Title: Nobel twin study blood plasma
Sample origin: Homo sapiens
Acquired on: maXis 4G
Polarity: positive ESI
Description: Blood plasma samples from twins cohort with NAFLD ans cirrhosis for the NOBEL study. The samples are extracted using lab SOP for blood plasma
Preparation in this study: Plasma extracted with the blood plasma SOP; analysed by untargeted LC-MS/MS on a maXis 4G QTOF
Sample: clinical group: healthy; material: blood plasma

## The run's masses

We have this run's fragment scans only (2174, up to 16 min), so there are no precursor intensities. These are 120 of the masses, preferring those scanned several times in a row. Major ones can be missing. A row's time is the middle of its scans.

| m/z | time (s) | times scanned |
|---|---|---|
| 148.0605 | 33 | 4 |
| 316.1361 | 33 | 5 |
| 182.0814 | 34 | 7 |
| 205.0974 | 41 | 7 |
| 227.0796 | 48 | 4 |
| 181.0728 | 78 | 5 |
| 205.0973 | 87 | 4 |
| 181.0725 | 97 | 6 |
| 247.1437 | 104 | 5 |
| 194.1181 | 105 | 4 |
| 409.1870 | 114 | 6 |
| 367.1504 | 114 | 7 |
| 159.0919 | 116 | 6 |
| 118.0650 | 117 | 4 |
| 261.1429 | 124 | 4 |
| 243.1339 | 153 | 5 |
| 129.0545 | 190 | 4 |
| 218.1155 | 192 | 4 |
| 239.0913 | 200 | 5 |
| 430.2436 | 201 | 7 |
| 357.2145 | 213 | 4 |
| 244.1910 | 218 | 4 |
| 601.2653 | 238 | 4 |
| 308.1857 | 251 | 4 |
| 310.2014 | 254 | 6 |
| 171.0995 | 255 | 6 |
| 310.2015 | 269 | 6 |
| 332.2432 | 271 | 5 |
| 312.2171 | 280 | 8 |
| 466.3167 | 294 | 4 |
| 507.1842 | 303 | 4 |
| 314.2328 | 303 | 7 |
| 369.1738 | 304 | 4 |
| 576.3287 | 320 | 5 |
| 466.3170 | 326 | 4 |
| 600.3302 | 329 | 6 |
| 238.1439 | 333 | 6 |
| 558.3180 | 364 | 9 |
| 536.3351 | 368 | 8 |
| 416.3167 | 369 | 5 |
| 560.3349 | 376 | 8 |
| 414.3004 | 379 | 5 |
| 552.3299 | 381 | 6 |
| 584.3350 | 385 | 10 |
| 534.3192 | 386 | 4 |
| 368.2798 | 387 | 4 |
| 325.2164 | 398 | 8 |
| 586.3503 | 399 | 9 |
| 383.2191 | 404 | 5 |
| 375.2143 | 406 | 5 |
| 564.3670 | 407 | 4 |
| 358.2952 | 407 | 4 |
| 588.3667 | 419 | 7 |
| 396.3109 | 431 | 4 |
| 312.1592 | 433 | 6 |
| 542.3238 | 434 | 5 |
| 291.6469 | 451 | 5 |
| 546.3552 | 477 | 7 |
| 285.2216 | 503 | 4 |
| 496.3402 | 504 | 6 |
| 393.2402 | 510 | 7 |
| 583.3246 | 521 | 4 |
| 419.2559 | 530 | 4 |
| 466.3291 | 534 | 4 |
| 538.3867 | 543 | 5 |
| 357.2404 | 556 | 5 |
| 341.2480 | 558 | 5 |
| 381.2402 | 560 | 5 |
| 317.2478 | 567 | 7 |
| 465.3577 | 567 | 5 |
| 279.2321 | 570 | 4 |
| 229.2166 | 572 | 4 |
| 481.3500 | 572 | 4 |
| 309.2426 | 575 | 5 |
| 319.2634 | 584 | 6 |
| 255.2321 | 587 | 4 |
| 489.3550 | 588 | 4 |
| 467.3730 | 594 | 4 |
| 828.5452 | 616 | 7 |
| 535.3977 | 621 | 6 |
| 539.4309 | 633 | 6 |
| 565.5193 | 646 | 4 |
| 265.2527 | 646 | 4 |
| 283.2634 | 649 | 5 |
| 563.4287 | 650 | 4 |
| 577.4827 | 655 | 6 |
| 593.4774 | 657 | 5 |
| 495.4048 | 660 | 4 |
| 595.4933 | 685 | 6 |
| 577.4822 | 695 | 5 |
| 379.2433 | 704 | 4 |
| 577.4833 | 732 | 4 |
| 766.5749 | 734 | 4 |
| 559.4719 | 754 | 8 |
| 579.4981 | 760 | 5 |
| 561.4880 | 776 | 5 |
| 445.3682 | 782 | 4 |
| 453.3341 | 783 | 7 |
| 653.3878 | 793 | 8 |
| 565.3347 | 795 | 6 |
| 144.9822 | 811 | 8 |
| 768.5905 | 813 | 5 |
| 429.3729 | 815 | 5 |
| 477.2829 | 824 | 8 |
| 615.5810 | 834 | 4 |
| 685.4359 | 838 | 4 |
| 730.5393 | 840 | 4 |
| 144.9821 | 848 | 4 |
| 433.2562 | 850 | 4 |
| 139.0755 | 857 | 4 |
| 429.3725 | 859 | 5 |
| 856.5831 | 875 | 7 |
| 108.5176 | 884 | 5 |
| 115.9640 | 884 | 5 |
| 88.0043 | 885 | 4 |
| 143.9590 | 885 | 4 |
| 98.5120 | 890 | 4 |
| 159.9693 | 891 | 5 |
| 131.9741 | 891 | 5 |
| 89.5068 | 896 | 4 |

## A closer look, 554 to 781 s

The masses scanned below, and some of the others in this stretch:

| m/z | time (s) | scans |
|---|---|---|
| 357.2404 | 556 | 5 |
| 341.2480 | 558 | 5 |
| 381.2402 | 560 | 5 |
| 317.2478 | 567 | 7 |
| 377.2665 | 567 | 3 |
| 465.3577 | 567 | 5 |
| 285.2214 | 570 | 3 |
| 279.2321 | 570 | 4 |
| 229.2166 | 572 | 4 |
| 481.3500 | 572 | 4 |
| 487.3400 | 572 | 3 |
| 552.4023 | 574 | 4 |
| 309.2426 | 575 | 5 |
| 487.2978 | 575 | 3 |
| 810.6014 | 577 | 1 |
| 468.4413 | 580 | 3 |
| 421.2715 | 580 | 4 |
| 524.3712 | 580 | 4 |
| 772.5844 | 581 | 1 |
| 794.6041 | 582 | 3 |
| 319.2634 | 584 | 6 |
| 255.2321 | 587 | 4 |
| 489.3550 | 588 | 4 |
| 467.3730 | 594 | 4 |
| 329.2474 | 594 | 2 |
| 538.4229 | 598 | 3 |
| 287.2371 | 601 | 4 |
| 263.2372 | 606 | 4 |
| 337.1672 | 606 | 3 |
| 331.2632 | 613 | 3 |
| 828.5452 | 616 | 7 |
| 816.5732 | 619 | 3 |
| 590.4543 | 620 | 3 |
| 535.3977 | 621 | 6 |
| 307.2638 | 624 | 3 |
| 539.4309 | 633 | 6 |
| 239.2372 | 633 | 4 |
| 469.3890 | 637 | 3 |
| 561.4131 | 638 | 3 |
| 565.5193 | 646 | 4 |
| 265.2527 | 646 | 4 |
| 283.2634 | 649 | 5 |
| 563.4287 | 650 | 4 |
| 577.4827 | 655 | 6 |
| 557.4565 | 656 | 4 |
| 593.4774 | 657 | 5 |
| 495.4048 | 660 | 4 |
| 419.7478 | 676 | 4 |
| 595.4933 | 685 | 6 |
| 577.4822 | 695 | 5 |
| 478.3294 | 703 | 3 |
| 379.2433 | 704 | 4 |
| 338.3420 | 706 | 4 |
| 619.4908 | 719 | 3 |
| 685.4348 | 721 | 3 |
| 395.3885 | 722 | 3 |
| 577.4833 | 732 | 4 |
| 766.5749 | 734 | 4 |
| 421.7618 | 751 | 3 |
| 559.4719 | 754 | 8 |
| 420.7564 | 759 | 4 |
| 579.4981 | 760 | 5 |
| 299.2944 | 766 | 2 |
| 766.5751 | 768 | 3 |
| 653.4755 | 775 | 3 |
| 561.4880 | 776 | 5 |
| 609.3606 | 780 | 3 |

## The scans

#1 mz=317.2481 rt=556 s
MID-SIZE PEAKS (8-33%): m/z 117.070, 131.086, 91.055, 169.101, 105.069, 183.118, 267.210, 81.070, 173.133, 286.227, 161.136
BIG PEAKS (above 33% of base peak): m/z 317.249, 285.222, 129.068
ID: Composition C21H33O2+; not identified further. This scan alone may not settle the call. Estimated probability 0.97.
Peak assignments: 81.070: C6H9+; 91.055: C7H7+; 105.069: C8H9+; 117.070: C9H9+; 131.086: C10H11+; 169.101: C13H13+; 173.133: C13H17+; 267.210: C20H27+; 285.222: C20H29O+ loss of CH4O; 317.249: precursor
Structure candidates for C21H32O2 [M+H]+, most likely first: Norboletone, CCC1(O)CCC2C3CCC4=CC(=O)CCC4C3CCC21CC (23%); methyl (E)-6-(4-octylphenyl)hex-5-enoate, CCCCCCCCc1ccc(C=CCCCC(=O)OC)cc1 (4%); none of these (73%)

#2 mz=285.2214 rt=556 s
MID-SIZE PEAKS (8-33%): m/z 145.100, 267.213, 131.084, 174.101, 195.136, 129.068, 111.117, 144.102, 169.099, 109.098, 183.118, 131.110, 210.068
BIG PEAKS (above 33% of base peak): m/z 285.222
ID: Composition C20H29O+; not identified further. This scan alone may not settle the call.

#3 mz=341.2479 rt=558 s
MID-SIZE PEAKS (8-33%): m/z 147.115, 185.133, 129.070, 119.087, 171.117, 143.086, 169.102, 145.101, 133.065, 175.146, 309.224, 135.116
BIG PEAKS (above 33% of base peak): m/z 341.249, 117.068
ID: Best ion formula, uncertain: C23H33O2+.

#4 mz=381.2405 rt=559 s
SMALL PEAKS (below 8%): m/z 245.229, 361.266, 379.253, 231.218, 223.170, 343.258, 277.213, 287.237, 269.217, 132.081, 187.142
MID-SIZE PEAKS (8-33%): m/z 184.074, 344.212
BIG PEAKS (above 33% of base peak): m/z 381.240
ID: Low-mass fragments fit 132.081 C9H10N+. Formula: undetermined. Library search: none.

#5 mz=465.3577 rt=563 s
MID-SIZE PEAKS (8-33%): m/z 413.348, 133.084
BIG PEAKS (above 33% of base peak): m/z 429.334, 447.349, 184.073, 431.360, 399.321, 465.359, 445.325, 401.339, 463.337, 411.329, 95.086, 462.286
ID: Low-mass fragments fit 95.086 C7H11+. Formula: undetermined. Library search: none.

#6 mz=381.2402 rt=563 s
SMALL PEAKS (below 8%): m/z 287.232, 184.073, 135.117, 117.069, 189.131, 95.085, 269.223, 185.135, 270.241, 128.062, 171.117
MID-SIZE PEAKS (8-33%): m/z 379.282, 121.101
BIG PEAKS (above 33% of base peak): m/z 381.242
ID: Low-mass fragments fit 171.117 C13H15+, 135.117 C10H15+, 121.101 C9H13+, 95.085 C7H11+. Formula: undetermined. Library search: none.

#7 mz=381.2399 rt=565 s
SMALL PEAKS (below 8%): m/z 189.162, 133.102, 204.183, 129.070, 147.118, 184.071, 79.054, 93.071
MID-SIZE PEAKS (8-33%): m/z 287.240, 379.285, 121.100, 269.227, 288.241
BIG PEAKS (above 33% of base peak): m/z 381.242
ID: Best ion formula, uncertain: C23H34NaO3+. This scan alone may not settle the call.

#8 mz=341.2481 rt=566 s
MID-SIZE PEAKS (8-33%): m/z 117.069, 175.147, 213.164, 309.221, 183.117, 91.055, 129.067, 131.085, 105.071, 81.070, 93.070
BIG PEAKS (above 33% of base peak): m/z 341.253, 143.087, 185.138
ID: Neutral losses: CH4O to 309.221. Low-mass fragments fit 117.069 C9H9+, 93.070 C7H9+, 81.070 C6H9+. Formula: undetermined. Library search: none.

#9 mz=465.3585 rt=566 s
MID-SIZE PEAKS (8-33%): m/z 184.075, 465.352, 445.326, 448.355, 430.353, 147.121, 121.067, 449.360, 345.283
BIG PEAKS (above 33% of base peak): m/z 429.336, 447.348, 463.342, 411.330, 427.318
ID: Neutral losses: H2O to 447.348. Formula candidates: C28H49O5+, score 0.89. The first would be C28H48O5 as [M+H]+. If C28H49O5+: assigned ions: 447.348 C28H47O4+, 429.336 C28H45O3+. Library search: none.

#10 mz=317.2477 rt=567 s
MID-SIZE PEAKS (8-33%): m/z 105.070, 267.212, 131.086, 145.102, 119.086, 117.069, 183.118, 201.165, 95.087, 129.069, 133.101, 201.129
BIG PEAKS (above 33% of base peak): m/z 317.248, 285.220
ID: C21H33O2+; most likely C21H32O2 as [M+H]+. No structure assigned. Estimated probability 0.75.
Peak assignments: 105.070: C8H9+; 117.069: C9H9+; 119.086: C9H11+; 129.069: C10H9+; 131.086: C10H11+; 133.101: C10H13+; 145.102: C11H13+; 285.220: C20H29O+ loss of CH4O; 317.248: precursor

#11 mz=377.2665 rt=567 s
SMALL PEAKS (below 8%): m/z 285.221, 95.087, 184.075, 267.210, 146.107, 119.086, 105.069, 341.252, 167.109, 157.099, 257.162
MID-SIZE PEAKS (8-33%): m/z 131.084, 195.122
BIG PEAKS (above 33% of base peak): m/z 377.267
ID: Low-mass fragments fit 119.086 C9H11+. Formula: undetermined. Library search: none.

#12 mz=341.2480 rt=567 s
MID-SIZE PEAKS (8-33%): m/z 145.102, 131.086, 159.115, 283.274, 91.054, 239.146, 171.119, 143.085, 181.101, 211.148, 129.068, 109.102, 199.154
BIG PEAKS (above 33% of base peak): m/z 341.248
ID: Best ion formula, uncertain: C23H33O2+.

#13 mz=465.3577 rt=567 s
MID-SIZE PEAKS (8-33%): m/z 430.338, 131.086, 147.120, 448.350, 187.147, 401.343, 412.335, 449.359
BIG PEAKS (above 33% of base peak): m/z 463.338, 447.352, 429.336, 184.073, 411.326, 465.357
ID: Neutral losses: 2 H2O to 429.336, 3 H2O to 411.326, CH2O2 + H2O to 401.343. Low-mass fragments fit 131.086 C10H11+. Formula: undetermined. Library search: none.

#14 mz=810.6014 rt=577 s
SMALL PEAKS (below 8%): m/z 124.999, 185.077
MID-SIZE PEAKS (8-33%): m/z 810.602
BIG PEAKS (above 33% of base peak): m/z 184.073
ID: Lipid: PC 38:4 (C46H84NO8P, [M+H]+).
Peak assignments: 124.999: C2H6O4P+; 810.602: precursor

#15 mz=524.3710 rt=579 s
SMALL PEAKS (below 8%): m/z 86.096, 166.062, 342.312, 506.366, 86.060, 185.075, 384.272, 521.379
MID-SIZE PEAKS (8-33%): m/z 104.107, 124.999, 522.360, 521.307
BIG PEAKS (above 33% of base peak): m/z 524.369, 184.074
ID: Fragments are those of a lysophosphatidylcholine. Mass fits LPC 18:0, C26H54NO7P, as [M+H]+.
Peak assignments: 86.060: C4H8NO+; 86.096: C5H12N+; 104.107: C5H14NO+; 124.999: C2H6O4P+; 166.062: C5H13NO3P+; 524.369: precursor

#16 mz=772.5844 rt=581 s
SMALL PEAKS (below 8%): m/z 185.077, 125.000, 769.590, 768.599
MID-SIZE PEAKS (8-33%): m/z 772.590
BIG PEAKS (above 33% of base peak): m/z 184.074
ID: Composition C43H83NO8P+; not identified further. Estimated probability 1.00.
Peak assignments: 125.000: C2H6O4P+; 772.590: precursor

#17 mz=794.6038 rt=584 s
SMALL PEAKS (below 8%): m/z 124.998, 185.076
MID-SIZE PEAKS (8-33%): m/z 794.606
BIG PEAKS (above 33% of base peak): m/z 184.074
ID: ether phosphatidylcholine; PC O-38:5; C46H84NO7P; [M+H]+.

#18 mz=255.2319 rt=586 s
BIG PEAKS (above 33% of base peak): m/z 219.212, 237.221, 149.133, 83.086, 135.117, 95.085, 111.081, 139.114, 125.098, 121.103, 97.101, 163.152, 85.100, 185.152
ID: Composition C16H31O2+; not identified further. Estimated probability 1.00.
Peak assignments: 83.086: C6H11+; 95.085: C7H11+; 97.101: C7H13+; 111.081: C7H11O+; 135.117: C10H15+; 219.212: C16H27+ loss of 2 H2O; 237.221: C16H29O+ loss of H2O

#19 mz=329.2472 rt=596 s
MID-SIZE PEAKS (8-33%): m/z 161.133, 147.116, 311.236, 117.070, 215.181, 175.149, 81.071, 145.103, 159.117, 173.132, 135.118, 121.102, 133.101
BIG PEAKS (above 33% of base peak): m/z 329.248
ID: Composition C22H33O2+; not identified further. Estimated probability 1.00.
Peak assignments: 81.071: C6H9+; 117.070: C9H9+; 121.102: C9H13+; 133.101: C10H13+; 135.118: C10H15+; 147.116: C11H15+; 159.117: C12H15+; 161.133: C12H17+; 173.132: C13H17+; 175.149: C13H19+; 329.248: precursor

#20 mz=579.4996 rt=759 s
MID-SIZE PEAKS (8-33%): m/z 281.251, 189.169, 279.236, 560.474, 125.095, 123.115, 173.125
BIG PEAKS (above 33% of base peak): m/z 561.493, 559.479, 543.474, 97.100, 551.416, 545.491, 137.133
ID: Composition C36H67O5+; not identified further. This scan alone may not settle the call.

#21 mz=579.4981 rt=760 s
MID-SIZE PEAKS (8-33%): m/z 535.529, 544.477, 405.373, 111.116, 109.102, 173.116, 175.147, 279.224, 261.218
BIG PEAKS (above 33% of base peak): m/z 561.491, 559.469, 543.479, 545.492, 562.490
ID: Composition C36H67O5+; not identified further.

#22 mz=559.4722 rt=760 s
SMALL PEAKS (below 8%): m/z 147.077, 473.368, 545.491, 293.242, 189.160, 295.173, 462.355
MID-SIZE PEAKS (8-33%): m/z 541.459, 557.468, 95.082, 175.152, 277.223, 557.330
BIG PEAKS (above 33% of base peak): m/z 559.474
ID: Best ion formula, uncertain: C36H63O4+. This scan alone may not settle the call.

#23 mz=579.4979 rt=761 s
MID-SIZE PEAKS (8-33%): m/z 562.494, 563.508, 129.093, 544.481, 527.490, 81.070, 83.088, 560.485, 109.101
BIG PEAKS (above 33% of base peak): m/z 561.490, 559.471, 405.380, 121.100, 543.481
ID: Composition C36H67O5+; not identified further.

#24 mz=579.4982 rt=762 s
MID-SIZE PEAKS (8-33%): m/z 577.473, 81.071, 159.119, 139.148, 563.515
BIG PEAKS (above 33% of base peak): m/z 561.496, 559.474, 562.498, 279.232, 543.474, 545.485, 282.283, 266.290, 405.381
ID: Best ion formula, uncertain: C36H67O5+.

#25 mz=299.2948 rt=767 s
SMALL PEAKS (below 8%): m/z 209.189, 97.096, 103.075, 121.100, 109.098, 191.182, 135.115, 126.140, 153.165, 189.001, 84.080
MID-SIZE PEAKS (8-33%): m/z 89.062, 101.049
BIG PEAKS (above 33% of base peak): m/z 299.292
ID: Low-mass fragments fit 103.075 C5H11O2+. Formula: undetermined. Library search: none.

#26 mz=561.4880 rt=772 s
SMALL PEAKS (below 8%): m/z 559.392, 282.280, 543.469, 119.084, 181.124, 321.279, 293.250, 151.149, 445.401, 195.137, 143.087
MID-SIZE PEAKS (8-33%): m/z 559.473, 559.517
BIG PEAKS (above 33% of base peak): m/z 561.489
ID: Best ion formula, uncertain: C36H65O4+.

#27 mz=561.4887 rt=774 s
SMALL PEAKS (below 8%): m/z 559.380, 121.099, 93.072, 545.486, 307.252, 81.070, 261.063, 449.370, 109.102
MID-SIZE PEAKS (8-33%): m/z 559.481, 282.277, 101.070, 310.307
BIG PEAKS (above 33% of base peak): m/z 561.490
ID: Best ion formula, uncertain: C36H65O4+. This scan alone may not settle the call.

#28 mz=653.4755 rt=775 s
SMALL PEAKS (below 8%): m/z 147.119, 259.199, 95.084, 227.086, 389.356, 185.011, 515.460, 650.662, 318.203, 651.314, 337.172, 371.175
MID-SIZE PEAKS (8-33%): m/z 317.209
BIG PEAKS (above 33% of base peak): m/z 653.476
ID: Best ion formula, uncertain: C39H66NaO6+. The call may need more than this one scan.

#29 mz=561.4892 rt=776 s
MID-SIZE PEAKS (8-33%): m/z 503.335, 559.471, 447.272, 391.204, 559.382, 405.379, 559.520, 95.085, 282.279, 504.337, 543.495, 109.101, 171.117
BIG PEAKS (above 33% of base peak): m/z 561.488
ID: Low-mass fragments fit 171.117 C13H15+, 109.101 C8H13+, 95.085 C7H11+. Formula: undetermined. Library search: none.

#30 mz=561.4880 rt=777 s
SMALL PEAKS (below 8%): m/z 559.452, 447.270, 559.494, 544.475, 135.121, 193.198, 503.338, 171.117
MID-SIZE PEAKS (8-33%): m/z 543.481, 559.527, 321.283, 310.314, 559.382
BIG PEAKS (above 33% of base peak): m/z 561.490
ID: Low-mass fragments fit 171.117 C13H15+. Formula: undetermined. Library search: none.

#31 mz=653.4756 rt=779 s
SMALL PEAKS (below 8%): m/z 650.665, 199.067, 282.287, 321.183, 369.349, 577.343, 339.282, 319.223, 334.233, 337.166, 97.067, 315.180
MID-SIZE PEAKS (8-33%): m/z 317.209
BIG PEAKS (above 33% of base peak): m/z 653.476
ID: Formula: undetermined. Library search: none.

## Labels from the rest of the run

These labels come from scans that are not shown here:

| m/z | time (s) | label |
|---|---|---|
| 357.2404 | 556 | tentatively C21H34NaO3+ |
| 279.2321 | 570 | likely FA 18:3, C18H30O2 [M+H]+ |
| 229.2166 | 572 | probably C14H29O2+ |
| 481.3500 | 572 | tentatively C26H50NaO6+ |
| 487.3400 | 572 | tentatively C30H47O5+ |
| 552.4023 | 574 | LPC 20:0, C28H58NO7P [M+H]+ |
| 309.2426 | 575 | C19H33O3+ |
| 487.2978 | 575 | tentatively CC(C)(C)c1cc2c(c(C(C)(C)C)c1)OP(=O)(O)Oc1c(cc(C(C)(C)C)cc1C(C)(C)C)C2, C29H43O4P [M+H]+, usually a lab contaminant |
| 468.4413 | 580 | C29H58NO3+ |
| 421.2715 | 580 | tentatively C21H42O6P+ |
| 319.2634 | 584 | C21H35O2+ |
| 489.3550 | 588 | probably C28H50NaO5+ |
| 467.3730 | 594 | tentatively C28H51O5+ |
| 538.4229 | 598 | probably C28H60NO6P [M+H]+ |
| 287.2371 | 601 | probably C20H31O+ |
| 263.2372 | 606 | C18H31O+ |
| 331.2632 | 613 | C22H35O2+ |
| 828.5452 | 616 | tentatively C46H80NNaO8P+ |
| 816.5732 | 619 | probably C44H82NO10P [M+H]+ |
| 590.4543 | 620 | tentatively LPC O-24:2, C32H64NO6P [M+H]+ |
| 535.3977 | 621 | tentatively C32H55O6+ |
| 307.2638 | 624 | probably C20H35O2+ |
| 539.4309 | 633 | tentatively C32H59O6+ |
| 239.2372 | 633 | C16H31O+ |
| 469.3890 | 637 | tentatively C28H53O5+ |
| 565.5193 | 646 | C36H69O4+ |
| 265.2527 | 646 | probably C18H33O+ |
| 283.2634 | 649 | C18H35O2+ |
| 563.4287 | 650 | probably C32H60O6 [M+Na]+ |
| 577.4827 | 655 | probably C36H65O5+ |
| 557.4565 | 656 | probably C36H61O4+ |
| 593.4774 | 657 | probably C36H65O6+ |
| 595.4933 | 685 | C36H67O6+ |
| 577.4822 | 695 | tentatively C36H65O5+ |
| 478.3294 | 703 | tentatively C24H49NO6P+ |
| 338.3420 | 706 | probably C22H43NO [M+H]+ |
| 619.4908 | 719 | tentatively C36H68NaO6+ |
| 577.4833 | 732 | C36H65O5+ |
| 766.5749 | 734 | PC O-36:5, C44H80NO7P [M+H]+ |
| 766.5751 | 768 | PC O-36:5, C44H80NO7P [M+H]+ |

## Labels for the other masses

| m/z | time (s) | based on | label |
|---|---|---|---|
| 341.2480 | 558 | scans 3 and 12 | tentatively C23H33O2+ |
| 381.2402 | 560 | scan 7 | tentatively C23H34NaO3+ |
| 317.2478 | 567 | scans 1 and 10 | probably C21H32O2 [M+H]+ |
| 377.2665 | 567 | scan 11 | unknown |
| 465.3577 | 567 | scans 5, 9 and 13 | unknown |
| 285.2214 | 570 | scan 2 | probably C20H29O+ |
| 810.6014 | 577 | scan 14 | PC 38:4, C46H84NO8P [M+H]+ |
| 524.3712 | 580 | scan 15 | LPC 18:0, C26H54NO7P [M+H]+ |
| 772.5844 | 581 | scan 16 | C43H83NO8P+ |
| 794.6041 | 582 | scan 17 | PC O-38:5, C46H84NO7P [M+H]+ |
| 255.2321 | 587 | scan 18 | C16H31O2+ |
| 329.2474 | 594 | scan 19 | C22H33O2+ |
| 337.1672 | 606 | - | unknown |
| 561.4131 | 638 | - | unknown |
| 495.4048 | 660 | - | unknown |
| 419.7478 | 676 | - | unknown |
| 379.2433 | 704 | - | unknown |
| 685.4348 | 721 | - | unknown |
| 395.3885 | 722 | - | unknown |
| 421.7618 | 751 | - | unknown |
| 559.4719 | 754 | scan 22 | tentatively C36H63O4+ |
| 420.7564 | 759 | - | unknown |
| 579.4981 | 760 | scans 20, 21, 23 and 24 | probably C36H67O5+ |
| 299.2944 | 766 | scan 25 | unknown |
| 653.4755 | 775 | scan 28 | tentatively C39H66NaO6+ |
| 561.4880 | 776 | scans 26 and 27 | tentatively C36H65O4+ |
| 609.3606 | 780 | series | probably an ethoxylated polymer, in a series with steps of C2H4O |